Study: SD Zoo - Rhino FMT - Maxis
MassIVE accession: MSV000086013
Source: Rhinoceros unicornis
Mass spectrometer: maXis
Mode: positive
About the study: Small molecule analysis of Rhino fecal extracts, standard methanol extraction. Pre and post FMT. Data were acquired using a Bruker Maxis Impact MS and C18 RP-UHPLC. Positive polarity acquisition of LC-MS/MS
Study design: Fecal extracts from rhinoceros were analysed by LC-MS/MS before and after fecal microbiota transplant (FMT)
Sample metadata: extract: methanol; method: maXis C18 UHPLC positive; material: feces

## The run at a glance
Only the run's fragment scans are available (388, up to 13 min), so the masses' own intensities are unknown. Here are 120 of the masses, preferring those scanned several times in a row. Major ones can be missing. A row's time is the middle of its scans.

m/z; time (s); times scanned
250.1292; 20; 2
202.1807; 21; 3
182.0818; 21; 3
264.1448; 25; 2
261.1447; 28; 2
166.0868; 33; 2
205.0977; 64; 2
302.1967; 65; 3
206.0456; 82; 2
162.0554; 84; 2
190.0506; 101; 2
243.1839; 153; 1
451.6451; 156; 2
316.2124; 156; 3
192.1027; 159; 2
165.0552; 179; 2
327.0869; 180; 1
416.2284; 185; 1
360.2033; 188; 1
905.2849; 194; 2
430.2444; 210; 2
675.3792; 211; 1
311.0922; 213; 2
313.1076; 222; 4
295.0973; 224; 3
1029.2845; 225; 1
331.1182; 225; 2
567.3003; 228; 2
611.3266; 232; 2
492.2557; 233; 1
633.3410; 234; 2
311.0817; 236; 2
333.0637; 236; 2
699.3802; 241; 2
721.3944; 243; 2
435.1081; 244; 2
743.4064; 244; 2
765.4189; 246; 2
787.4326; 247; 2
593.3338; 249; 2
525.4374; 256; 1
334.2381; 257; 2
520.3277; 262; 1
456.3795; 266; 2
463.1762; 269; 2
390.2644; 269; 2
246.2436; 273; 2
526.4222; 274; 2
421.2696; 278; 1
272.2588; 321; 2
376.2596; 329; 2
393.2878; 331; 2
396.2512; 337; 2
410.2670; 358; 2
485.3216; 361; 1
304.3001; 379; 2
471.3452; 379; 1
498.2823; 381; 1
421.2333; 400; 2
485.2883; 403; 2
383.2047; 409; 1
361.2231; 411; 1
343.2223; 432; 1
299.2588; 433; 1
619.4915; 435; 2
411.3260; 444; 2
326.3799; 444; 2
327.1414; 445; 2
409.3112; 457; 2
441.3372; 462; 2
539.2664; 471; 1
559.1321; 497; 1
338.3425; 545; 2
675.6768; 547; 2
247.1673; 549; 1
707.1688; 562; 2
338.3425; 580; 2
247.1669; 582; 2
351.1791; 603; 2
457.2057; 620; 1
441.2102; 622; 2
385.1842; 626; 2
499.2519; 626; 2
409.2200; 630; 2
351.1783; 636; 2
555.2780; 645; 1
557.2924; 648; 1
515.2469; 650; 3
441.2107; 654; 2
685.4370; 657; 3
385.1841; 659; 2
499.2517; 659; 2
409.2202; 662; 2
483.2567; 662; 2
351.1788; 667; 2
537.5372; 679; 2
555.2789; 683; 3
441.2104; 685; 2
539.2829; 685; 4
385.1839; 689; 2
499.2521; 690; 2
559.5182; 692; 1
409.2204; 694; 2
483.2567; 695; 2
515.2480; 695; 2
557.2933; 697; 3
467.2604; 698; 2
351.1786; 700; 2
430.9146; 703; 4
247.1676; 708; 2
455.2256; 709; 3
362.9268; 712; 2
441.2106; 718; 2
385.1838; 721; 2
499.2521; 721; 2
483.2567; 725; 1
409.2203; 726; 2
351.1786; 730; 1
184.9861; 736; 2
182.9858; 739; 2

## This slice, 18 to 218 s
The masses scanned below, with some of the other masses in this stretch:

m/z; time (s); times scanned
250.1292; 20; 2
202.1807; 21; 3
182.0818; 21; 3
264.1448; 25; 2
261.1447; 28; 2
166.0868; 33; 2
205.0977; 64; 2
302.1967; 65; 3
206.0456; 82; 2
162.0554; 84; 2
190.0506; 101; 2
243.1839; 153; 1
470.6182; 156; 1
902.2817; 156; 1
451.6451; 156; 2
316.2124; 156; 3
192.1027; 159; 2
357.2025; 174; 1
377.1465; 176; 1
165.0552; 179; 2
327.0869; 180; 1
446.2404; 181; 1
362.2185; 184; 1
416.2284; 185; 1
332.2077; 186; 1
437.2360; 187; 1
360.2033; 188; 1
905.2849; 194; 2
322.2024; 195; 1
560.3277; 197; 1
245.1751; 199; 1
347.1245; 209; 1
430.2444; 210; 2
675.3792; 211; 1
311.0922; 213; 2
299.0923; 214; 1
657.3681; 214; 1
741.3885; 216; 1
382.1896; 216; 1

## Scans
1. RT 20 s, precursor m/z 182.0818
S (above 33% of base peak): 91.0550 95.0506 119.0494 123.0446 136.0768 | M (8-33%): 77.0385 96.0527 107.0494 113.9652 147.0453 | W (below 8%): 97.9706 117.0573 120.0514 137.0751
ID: Tyrosine, C9H11NO3, [M+H]+, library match (level 2). SMILES NC(Cc1ccc(O)cc1)C(=O)O.
Peak formulas, by exact mass: m/z 77.0385 C6H5+ phenyl; m/z 91.0550 C7H7+ benzyl/tropylium; m/z 107.0494 C7H7O+ hydroxybenzyl; m/z 119.0494 C8H7O+ (CH5NO2 lost); m/z 136.0768 C8H10NO+ tyrosine immonium; m/z 147.0453 C9H7O2+ (H2O + NH3 lost)

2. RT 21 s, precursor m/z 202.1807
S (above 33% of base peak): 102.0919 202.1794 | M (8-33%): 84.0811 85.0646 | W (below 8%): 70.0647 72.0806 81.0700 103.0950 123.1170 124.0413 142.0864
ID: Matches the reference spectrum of 4-Hydroxy-1-(2-hydroxyethyl)-2,2,6,6-tetramethylpiperidine. Formula C11H23NO2, ion [M+H]+, structure CC1(C)CC(O)CC(C)(C)N1CCO. Stereochemistry is not determined.
Peak formulas, by exact mass: m/z 81.0700 C6H9+; m/z 84.0811 C5H10N+ tetrahydropyridinium (piperidine type); m/z 85.0646 C5H9O+; m/z 102.0919 C5H12NO+; m/z 123.1170 C9H15+; m/z 202.1794 C11H24NO2+ precursor

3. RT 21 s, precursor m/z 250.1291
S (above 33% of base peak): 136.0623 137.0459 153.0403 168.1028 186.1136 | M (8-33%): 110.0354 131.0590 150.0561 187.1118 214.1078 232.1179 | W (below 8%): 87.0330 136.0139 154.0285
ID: Likely formula C10H19NO6 ([M+H]+, ion C10H20NO6+).
Peak formulas, by exact mass: m/z 137.0459 C4H9O5+; m/z 150.0561 C8H8NO2+; m/z 153.0403 C4H9O6+ (C6H11N lost); m/z 168.1028 C9H14NO2+; m/z 186.1136 C9H16NO3+ (CH2O2 + H2O lost); m/z 214.1078 C10H16NO4+ (2 H2O lost); m/z 232.1179 C10H18NO5+ (H2O lost)

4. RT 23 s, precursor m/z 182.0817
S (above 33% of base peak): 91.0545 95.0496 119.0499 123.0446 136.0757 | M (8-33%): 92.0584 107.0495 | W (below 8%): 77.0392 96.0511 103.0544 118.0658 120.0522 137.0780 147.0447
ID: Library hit: Tyrosine; C9H11NO3; [M+H]+; NC(Cc1ccc(O)cc1)C(=O)O.
Peak formulas, by exact mass: m/z 77.0392 C6H5+ phenyl; m/z 91.0545 C7H7+ benzyl/tropylium; m/z 95.0496 C6H7O+ (piece *c1ccc(O)cc1); m/z 103.0544 C8H7+ (CH5NO3 lost); m/z 107.0495 C7H7O+ hydroxybenzyl; m/z 118.0658 C8H8N+ (CH2O2 + H2O lost); m/z 119.0499 C8H7O+ (CH5NO2 lost); m/z 136.0757 C8H10NO+ tyrosine immonium; m/z 147.0447 C9H7O2+ (H2O + NH3 lost)

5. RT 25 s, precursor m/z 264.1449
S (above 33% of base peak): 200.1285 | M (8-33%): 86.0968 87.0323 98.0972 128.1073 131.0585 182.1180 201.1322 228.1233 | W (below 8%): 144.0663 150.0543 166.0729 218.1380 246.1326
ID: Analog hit: a known compound | CC(C)(C)C(N)C(=O)OCC(=O)C(O)C(O)C(O)CO | [M+H]+ | delta -30.0106 | -CH2O. Likely C11H21NO6, observed as [M+H]+. The scaffold is a hypothesis.
Peak formulas, by exact mass: m/z 86.0968 C5H12N+; m/z 98.0972 C6H12N+; m/z 128.1073 C7H14NO+; m/z 182.1180 C10H16NO2+; m/z 200.1285 C10H18NO3+ (CH2O2 + H2O lost); m/z 218.1380 C10H20NO4+ (CH2O2 lost); m/z 228.1233 C11H18NO4+ (2 H2O lost)

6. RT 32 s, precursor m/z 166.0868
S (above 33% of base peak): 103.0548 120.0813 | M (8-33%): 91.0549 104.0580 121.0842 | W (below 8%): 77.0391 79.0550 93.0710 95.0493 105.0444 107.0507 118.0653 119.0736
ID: [M+H]+, C9H11NO2, NC(Cc1ccccc1)C(=O)O, Phenylalanine [level 2].
Peak formulas, by exact mass: m/z 79.0550 C6H7+ (piece *c1ccccc1); m/z 91.0549 C7H7+ benzyl/tropylium; m/z 93.0710 C7H9+ (piece *Cc1ccccc1); m/z 95.0493 C6H7O+ (C3H5NO lost); m/z 103.0548 C8H7+ (CH5NO2 lost); m/z 118.0653 C8H8N+ (CH4O2 lost); m/z 120.0813 C8H10N+ phenylalanine immonium

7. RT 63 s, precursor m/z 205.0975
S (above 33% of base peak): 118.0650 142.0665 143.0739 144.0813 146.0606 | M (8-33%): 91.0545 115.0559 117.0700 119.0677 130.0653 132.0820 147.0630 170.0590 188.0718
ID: [M+H]+ of Tryptophan (C11H12N2O2); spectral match. NC(Cc1c[nH]c2ccccc12)C(=O)O Stereochemistry is not determined.
Peak formulas, by exact mass: m/z 91.0545 C7H7+; m/z 117.0700 C9H9+ (C2H4N2O2 lost); m/z 118.0650 C8H8N+ (piece *c1c[nH]c2ccccc12); m/z 130.0653 C9H8N+ indolylmethyl (quinolinium); m/z 132.0820 C9H10N+ (piece *Cc1c[nH]c2ccccc12); m/z 142.0665 C10H8N+ (CH5NO2 lost); m/z 143.0739 C10H9N+•; m/z 144.0813 C10H10N+ (CH3NO2 lost); m/z 146.0606 C9H8NO+ (C2H5NO lost); m/z 188.0718 C11H10NO2+ (NH3 lost)

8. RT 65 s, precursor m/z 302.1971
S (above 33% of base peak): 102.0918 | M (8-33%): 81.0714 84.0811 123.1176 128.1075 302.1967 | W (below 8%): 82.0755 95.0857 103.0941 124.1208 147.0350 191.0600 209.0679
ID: [M+H]+ of C15H27NO5; best candidate, uncertain: CC1(C)CC(OC(=O)CCC(=O)O)CC(C)(C)N1CCO.
Structure candidates for C15H27NO5 [M+H]+, most likely first: CC1(C)CC(OC(=O)CCC(=O)O)CC(C)(C)N1CCO (0.65); CC1(C)CC(O)CC(C)(C)N1CCOC(=O)CCC(=O)O (0.05); CCON1C(C)(C)CC(OC(=O)CCC(=O)O)CC1(C)C (0.04); CC(O)N1C(C)(C)CC(OC(=O)CCC(=O)O)CC1(C)C (0.03); not listed (0.23)
Peak formulas, by exact mass: m/z 84.0811 C5H10N+; m/z 102.0918 C5H12NO+; m/z 123.1176 C9H15+; m/z 128.1075 C7H14NO+; m/z 302.1967 C15H28NO5+ precursor

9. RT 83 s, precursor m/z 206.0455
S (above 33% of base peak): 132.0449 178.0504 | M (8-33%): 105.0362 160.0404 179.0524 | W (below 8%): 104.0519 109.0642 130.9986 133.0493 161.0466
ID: C10H7NO4, seen as [M+H]+. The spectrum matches xanthurenic acid, n1c(C(=O)O)cc(O)c2cccc(O)c12 (MSI level 2). A positional isomer or stereoisomer could give the same spectrum.
Peak formulas, by exact mass: m/z 132.0449 C8H6NO+ (C2H2O3 lost); m/z 160.0404 C9H6NO2+ (CH2O2 lost); m/z 178.0504 C9H8NO3+ (CO lost)

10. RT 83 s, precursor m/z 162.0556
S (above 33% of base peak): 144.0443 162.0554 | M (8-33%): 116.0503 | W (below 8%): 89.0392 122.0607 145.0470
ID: Likely formula C9H7NO2 ([M+H]+, ion C9H8NO2+).
Structure candidates for C9H7NO2 [M+H]+, most likely first: 2,4-Quinolinediol, Oc1cc(O)c2ccccc2n1 (0.22); 2,8-Quinolinediol, O=c1ccc2cccc(O)c2[nH]1 (0.06); quinoline-2,6-diol, Oc1ccc2nc(O)ccc2c1 (0.04); 7-hydroxy-1H-quinolin-2-one, O=c1ccc2ccc(O)cc2[nH]1 (0.04); not listed (0.64)
Peak formulas, by exact mass: m/z 89.0392 C7H5+ (C2H3NO2 lost); m/z 116.0503 C8H6N+ (CH2O2 lost); m/z 144.0443 C9H6NO+ (H2O lost); m/z 162.0554 C9H8NO2+ precursor

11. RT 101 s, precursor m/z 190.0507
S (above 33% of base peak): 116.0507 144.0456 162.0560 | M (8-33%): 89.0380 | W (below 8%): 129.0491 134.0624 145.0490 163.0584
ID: [M+H]+ of Kynurenic acid (C10H7NO3); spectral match. c1ccc2c(=O)cc(C(=O)O)[nH]c2c1 Could also be 1-oxo-1,2-dihydroisoquinoline-3-carboxylic acid (O=C(O)c1cc2ccccc2c(=O)[nH]1).
Peak formulas, by exact mass: m/z 89.0380 C7H5+; m/z 116.0507 C8H6N+ (C2H2O3 lost); m/z 144.0456 C9H6NO+ (CH2O2 lost); m/z 162.0560 C9H8NO2+ (CO lost)

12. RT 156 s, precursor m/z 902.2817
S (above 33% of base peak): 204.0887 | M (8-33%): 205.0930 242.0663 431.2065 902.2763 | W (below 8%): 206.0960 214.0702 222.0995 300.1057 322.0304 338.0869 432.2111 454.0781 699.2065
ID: Likely formula C35H48N7O19P ([M+H]+, ion C35H49N7O19P+).
Structure candidates for C35H48N7O19P [M+H]+, most likely first: Cc1nc2nc(N)[nH]c(=O)c2nc1C(C)Nc1ccc(CC(O)C(O)C(O)COC2OC(COP(=O)(O)OC(CCC(=O)O)C(=O)NC(CCC(=O)O)C(=O)O)C(O)C2O)cc1 (0.46); not listed (0.54)
Peak formulas, by exact mass: m/z 204.0887 C9H10N5O+; m/z 902.2763 C35H49N7O19P+ precursor

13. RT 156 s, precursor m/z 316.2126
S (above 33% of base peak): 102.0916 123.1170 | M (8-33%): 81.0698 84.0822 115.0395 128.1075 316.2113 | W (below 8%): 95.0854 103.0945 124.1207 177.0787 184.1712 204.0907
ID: Likely formula C16H29NO5 ([M+H]+, ion C16H30NO5+). Class: Fatty Acyls.
Structure candidates for C16H29NO5 [M+H]+, most likely first: COC(=O)CCC(=O)OCCN1C(C)(C)CC(O)CC1(C)C (0.11); CC1(C)CC(OC(=O)CCCC(=O)O)CC(C)(C)N1CCO (in silico) (0.03); COC(=O)CCC(=O)OC1CC(C)(C)N(CCO)C(C)(C)C1 (in silico) (0.03); not listed (0.83)
Peak formulas, by exact mass: m/z 81.0698 C6H9+; m/z 95.0854 C7H11+; m/z 102.0916 C5H12NO+; m/z 115.0395 C5H7O3+; m/z 123.1170 C9H15+; m/z 128.1075 C7H14NO+; m/z 316.2113 C16H30NO5+ precursor

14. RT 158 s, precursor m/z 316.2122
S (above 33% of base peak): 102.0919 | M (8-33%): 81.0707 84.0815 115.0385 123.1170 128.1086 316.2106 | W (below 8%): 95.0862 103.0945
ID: Likely formula C16H29NO5 ([M+H]+, ion C16H30NO5+).
Structure candidates for C16H29NO5 [M+H]+, most likely first: COC(=O)CCC(=O)OCCN1C(C)(C)CC(O)CC1(C)C (0.11); CC1(C)CC(OC(=O)CCCC(=O)O)CC(C)(C)N1CCO (in silico) (0.03); COC(=O)CCC(=O)OC1CC(C)(C)N(CCO)C(C)(C)C1 (in silico) (0.03); not listed (0.83)
Peak formulas, by exact mass: m/z 81.0707 C6H9+; m/z 84.0815 C5H10N+; m/z 102.0919 C5H12NO+; m/z 115.0385 C5H7O3+; m/z 123.1170 C9H15+; m/z 316.2106 C16H30NO5+ precursor

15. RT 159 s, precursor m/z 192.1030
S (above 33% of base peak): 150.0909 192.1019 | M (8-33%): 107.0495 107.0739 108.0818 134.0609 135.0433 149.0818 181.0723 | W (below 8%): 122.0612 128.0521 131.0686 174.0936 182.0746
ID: Composition C11H14NO2+; not identified further. Class: Pyridines and derivatives.
Peak formulas, by exact mass: m/z 107.0495 C7H7O+ (C4H7NO lost); m/z 107.0739 C7H9N+•; m/z 108.0818 C7H10N+ (C4H4O2 lost); m/z 122.0612 C7H8NO+ (C4H6O lost); m/z 134.0609 C8H8NO+ (C3H6O lost); m/z 150.0909 C9H12NO+ (C2H2O lost); m/z 192.1019 C11H14NO2+ precursor

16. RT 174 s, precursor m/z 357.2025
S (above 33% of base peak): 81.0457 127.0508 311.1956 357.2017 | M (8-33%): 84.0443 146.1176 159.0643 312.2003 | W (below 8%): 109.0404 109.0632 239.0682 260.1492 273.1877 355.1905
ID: Tentative composition C17H29N2O6+.
Peak formulas, by exact mass: m/z 81.0457 C4H5N2+; m/z 84.0443 C4H6NO+; m/z 109.0404 C5H5N2O+; m/z 127.0508 C5H7N2O2+; m/z 146.1176 C7H16NO2+; m/z 260.1492 C12H22NO5+ (C5H7NO lost); m/z 311.1956 C16H27N2O4+ (CH2O2 lost); m/z 357.2017 C17H29N2O6+ precursor

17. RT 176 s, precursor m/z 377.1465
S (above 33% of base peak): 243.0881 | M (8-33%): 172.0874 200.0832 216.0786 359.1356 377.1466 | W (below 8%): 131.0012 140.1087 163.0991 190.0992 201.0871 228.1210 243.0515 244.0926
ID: C17H20N4O6, [M+H]+: Riboflavin or an isomer (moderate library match). Cc1cc2nc3c(=O)[nH]c(=O)nc-3n(CC(O)C(O)C(O)CO)c2cc1C.
Peak formulas, by exact mass: m/z 172.0874 C10H10N3+; m/z 200.0832 C11H10N3O+; m/z 359.1356 C17H19N4O5+ (H2O lost); m/z 377.1466 C17H21N4O6+ precursor

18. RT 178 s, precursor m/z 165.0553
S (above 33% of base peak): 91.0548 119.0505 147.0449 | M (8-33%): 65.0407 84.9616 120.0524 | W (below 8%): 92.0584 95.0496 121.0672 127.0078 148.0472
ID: Composition C9H9O3+; not identified further. Class: Cinnamic acids and derivatives.
Peak formulas, by exact mass: m/z 91.0548 C7H7+ (C2H2O3 lost); m/z 119.0505 C8H7O+ (CH2O2 lost); m/z 147.0449 C9H7O2+ (H2O lost)

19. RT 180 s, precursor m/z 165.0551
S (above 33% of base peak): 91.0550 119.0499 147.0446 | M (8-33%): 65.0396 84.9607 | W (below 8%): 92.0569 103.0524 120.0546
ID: Composition C9H9O3+; not identified further.
Peak formulas, by exact mass: m/z 65.0396 C5H5+; m/z 91.0550 C7H7+ (C2H2O3 lost); m/z 119.0499 C8H7O+ (CH2O2 lost); m/z 147.0446 C9H7O2+ (H2O lost)

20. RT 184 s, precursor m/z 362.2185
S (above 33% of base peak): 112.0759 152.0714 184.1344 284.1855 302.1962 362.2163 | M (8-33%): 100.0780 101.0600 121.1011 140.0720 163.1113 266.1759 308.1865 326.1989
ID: Likely formula C17H31NO7 ([M+H]+, ion C17H32NO7+).
Peak formulas, by exact mass: m/z 101.0600 C5H9O2+; m/z 112.0759 C6H10NO+; m/z 121.1011 C9H13+; m/z 140.0720 C7H10NO2+; m/z 152.0714 C8H10NO2+; m/z 163.1113 C11H15O+; m/z 184.1344 C10H18NO2+; m/z 266.1759 C15H24NO3+; m/z 284.1855 C15H26NO4+ (C2H6O3 lost); m/z 302.1962 C15H28NO5+ (C2H4O2 lost); m/z 308.1865 C17H26NO4+ (3 H2O lost); m/z 326.1989 C17H28NO5+ (2 H2O lost); m/z 362.2163 C17H32NO7+ precursor

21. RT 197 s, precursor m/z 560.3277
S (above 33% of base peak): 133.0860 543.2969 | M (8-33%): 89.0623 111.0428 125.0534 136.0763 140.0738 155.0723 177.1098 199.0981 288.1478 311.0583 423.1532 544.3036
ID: Composition C24H50NO13+; not identified further. A better scan would help confirm this.

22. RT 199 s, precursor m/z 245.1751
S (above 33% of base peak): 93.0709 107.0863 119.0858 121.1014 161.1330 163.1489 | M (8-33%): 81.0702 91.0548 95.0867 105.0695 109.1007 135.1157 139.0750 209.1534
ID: Likely formula C13H24O4 ([M+H]+, ion C13H25O4+).
Peak formulas, by exact mass: m/z 81.0702 C6H9+; m/z 91.0548 C7H7+; m/z 93.0709 C7H9+; m/z 95.0867 C7H11+; m/z 105.0695 C8H9+; m/z 107.0863 C8H11+; m/z 109.1007 C8H13+; m/z 119.0858 C9H11+; m/z 121.1014 C9H13+; m/z 161.1330 C12H17+; m/z 163.1489 C12H19+; m/z 209.1534 C13H21O2+ (2 H2O lost)

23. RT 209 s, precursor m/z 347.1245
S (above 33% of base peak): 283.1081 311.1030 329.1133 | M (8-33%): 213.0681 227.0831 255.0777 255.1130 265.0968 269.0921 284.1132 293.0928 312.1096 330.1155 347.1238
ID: Likely formula C17H18N2O6 ([M+H]+, ion C17H19N2O6+).
Structure candidates for C17H18N2O6 [M+H]+, most likely first: O=Cc1cc(CCC(=O)O)c(Cc2[nH]c(C=O)cc2CCC(=O)O)[nH]1 (0.20); not listed (0.80)
Peak formulas, by exact mass: m/z 227.0831 C13H11N2O2+; m/z 255.0777 C14H11N2O3+ (C3H8O3 lost); m/z 255.1130 C15H15N2O2+ (C2H4O4 lost); m/z 265.0968 C16H13N2O2+; m/z 269.0921 C15H13N2O3+ (C2H6O3 lost); m/z 283.1081 C16H15N2O3+ (CH2O2 + H2O lost); m/z 293.0928 C17H13N2O3+ (3 H2O lost); m/z 311.1030 C17H15N2O4+ (2 H2O lost); m/z 312.1096 C17H16N2O4+•; m/z 329.1133 C17H17N2O5+ (H2O lost); m/z 347.1238 C17H19N2O6+ precursor

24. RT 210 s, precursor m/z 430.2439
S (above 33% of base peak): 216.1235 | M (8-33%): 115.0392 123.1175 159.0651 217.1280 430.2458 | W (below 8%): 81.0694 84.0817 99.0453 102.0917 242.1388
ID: Likely COC(=O)CCC(=O)OCCN1C(C)(C)CC(OC(=O)CCC(=O)OC)CC1(C)C (C21H35NO8, [M+H]+).
Structure candidates for C21H35NO8 [M+H]+, most likely first: COC(=O)CCC(=O)OCCN1C(C)(C)CC(OC(=O)CCC(=O)OC)CC1(C)C (0.78); not listed (0.22)
Peak formulas, by exact mass: m/z 102.0917 C5H12NO+; m/z 115.0392 C5H7O3+ (piece *C(=O)CCC(=O)OC); m/z 123.1175 C9H15+; m/z 159.0651 C7H11O4+ (piece *CCOC(=O)CCC(=O)OC); m/z 216.1235 C10H18NO4+; m/z 242.1388 C12H20NO4+; m/z 430.2458 C21H36NO8+ precursor

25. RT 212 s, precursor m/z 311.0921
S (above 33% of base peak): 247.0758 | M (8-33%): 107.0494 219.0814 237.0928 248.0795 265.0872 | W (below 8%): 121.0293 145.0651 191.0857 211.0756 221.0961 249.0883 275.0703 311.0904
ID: Composition C18H15O5+; not identified further.
Peak formulas, by exact mass: m/z 107.0494 C7H7O+; m/z 145.0651 C10H9O+; m/z 191.0857 C15H11+; m/z 211.0756 C14H11O2+; m/z 219.0814 C16H11O+ (C2H4O4 lost); m/z 221.0961 C16H13O+ (C2H2O4 lost); m/z 237.0928 C16H13O2+ (C2H2O3 lost); m/z 247.0758 C17H11O2+ (CH2O2 + H2O lost); m/z 265.0872 C17H13O3+ (CH2O2 lost); m/z 275.0703 C18H11O3+ (2 H2O lost); m/z 311.0904 C18H15O5+ precursor

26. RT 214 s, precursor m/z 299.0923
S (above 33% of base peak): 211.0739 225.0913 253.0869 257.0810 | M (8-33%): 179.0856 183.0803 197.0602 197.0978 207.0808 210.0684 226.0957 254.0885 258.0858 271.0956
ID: Composition C17H15O5+; not identified further.
Peak formulas, by exact mass: m/z 179.0856 C14H11+; m/z 183.0803 C13H11O+; m/z 197.0602 C13H9O2+; m/z 197.0978 C14H13O+; m/z 207.0808 C15H11O+ (C2H4O4 lost); m/z 210.0684 C14H10O2+•; m/z 225.0913 C15H13O2+ (C2H2O3 lost); m/z 253.0869 C16H13O3+ (CH2O2 lost); m/z 257.0810 C15H13O4+ (C2H2O lost); m/z 271.0956 C16H15O4+ (CO lost)

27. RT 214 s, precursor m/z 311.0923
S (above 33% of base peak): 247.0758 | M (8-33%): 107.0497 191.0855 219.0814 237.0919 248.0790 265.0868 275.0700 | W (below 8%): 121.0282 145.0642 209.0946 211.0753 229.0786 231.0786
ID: Likely formula C18H14O5 ([M+H]+, ion C18H15O5+).
Peak formulas, by exact mass: m/z 107.0497 C7H7O+; m/z 121.0282 C7H5O2+; m/z 145.0642 C10H9O+; m/z 191.0855 C15H11+; m/z 211.0753 C14H11O2+; m/z 219.0814 C16H11O+ (C2H4O4 lost); m/z 237.0919 C16H13O2+ (C2H2O3 lost); m/z 247.0758 C17H11O2+ (CH2O2 + H2O lost); m/z 265.0868 C17H13O3+ (CH2O2 lost); m/z 275.0700 C18H11O3+ (2 H2O lost)

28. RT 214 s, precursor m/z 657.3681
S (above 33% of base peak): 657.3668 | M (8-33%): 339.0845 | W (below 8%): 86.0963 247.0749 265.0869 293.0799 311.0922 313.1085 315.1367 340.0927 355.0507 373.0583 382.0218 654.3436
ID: Likely HO-PEG14-OH, OCCOCCOCCOCCOCCOCCOCCOCCOCCOCCOCCOCCOCCOCCO (C28H58O15, [M+Na]+). This ion alone may not settle the call.
Peak formulas, by exact mass: m/z 265.0869 C17H13O3+; m/z 313.1085 C18H17O5+; m/z 373.0583 C9H18NaO14+; m/z 657.3668 C28H58NaO15+ precursor

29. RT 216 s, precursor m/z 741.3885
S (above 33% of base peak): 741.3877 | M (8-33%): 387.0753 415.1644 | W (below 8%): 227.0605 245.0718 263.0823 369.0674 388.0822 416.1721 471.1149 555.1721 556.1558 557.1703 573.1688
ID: Level 4: C41H47F3N8O2 | [M+H]+.
Peak formulas, by exact mass: m/z 471.1149 C23H13F2N8O2+; m/z 557.1703 C28H20F3N8O2+; m/z 741.3877 C41H48F3N8O2+ precursor

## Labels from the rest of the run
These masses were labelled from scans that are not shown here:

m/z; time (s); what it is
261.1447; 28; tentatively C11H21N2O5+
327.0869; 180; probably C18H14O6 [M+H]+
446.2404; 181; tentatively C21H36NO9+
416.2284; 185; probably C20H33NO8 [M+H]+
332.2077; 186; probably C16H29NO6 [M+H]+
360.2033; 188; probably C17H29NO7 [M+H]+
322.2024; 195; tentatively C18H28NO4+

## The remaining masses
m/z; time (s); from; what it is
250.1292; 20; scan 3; probably C10H19NO6 [M+H]+
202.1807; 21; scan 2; putatively 4-Hydroxy-1-(2-hydroxyethyl)-2,2,6,6-tetramethylpiperidine, C11H23NO2 [M+H]+, usually a lab contaminant
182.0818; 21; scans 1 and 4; putatively Tyrosine, C9H11NO3 [M+H]+
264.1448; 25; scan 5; probably C11H21NO6 [M+H]+
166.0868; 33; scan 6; putatively Phenylalanine, C9H11NO2 [M+H]+
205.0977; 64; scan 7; putatively Tryptophan, C11H12N2O2 [M+H]+
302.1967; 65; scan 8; tentatively CC1(C)CC(OC(=O)CCC(=O)O)CC(C)(C)N1CCO, C15H27NO5 [M+H]+, usually a lab contaminant
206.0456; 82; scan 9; putatively xanthurenic acid, C10H7NO4 [M+H]+
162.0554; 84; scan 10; probably C9H7NO2 [M+H]+
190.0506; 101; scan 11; putatively Kynurenic acid or an isomer, C10H7NO3 [M+H]+
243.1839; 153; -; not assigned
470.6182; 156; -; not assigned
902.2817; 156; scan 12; probably C35H48N7O19P [M+H]+
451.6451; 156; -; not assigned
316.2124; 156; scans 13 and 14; probably C16H29NO5 [M+H]+
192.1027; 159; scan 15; C11H14NO2+
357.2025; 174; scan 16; tentatively C17H29N2O6+
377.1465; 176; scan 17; tentatively Riboflavin or an isomer, C17H20N4O6 [M+H]+
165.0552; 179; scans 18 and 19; C9H9O3+
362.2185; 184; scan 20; probably C17H31NO7 [M+H]+
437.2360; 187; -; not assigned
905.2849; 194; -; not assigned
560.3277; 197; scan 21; probably C24H50NO13+
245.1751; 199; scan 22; probably C13H24O4 [M+H]+
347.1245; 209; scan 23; probably C17H18N2O6 [M+H]+
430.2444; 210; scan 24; likely COC(=O)CCC(=O)OCCN1C(C)(C)CC(OC(=O)CCC(=O)OC)CC1(C)C, C21H35NO8 [M+H]+, usually a lab contaminant
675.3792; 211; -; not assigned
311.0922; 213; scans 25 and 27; probably C18H14O5 [M+H]+
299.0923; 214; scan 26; C17H15O5+
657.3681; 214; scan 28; likely HO-PEG14-OH, C28H58O15 [M+Na]+, usually a lab contaminant
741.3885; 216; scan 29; probably C41H47F3N8O2 [M+H]+
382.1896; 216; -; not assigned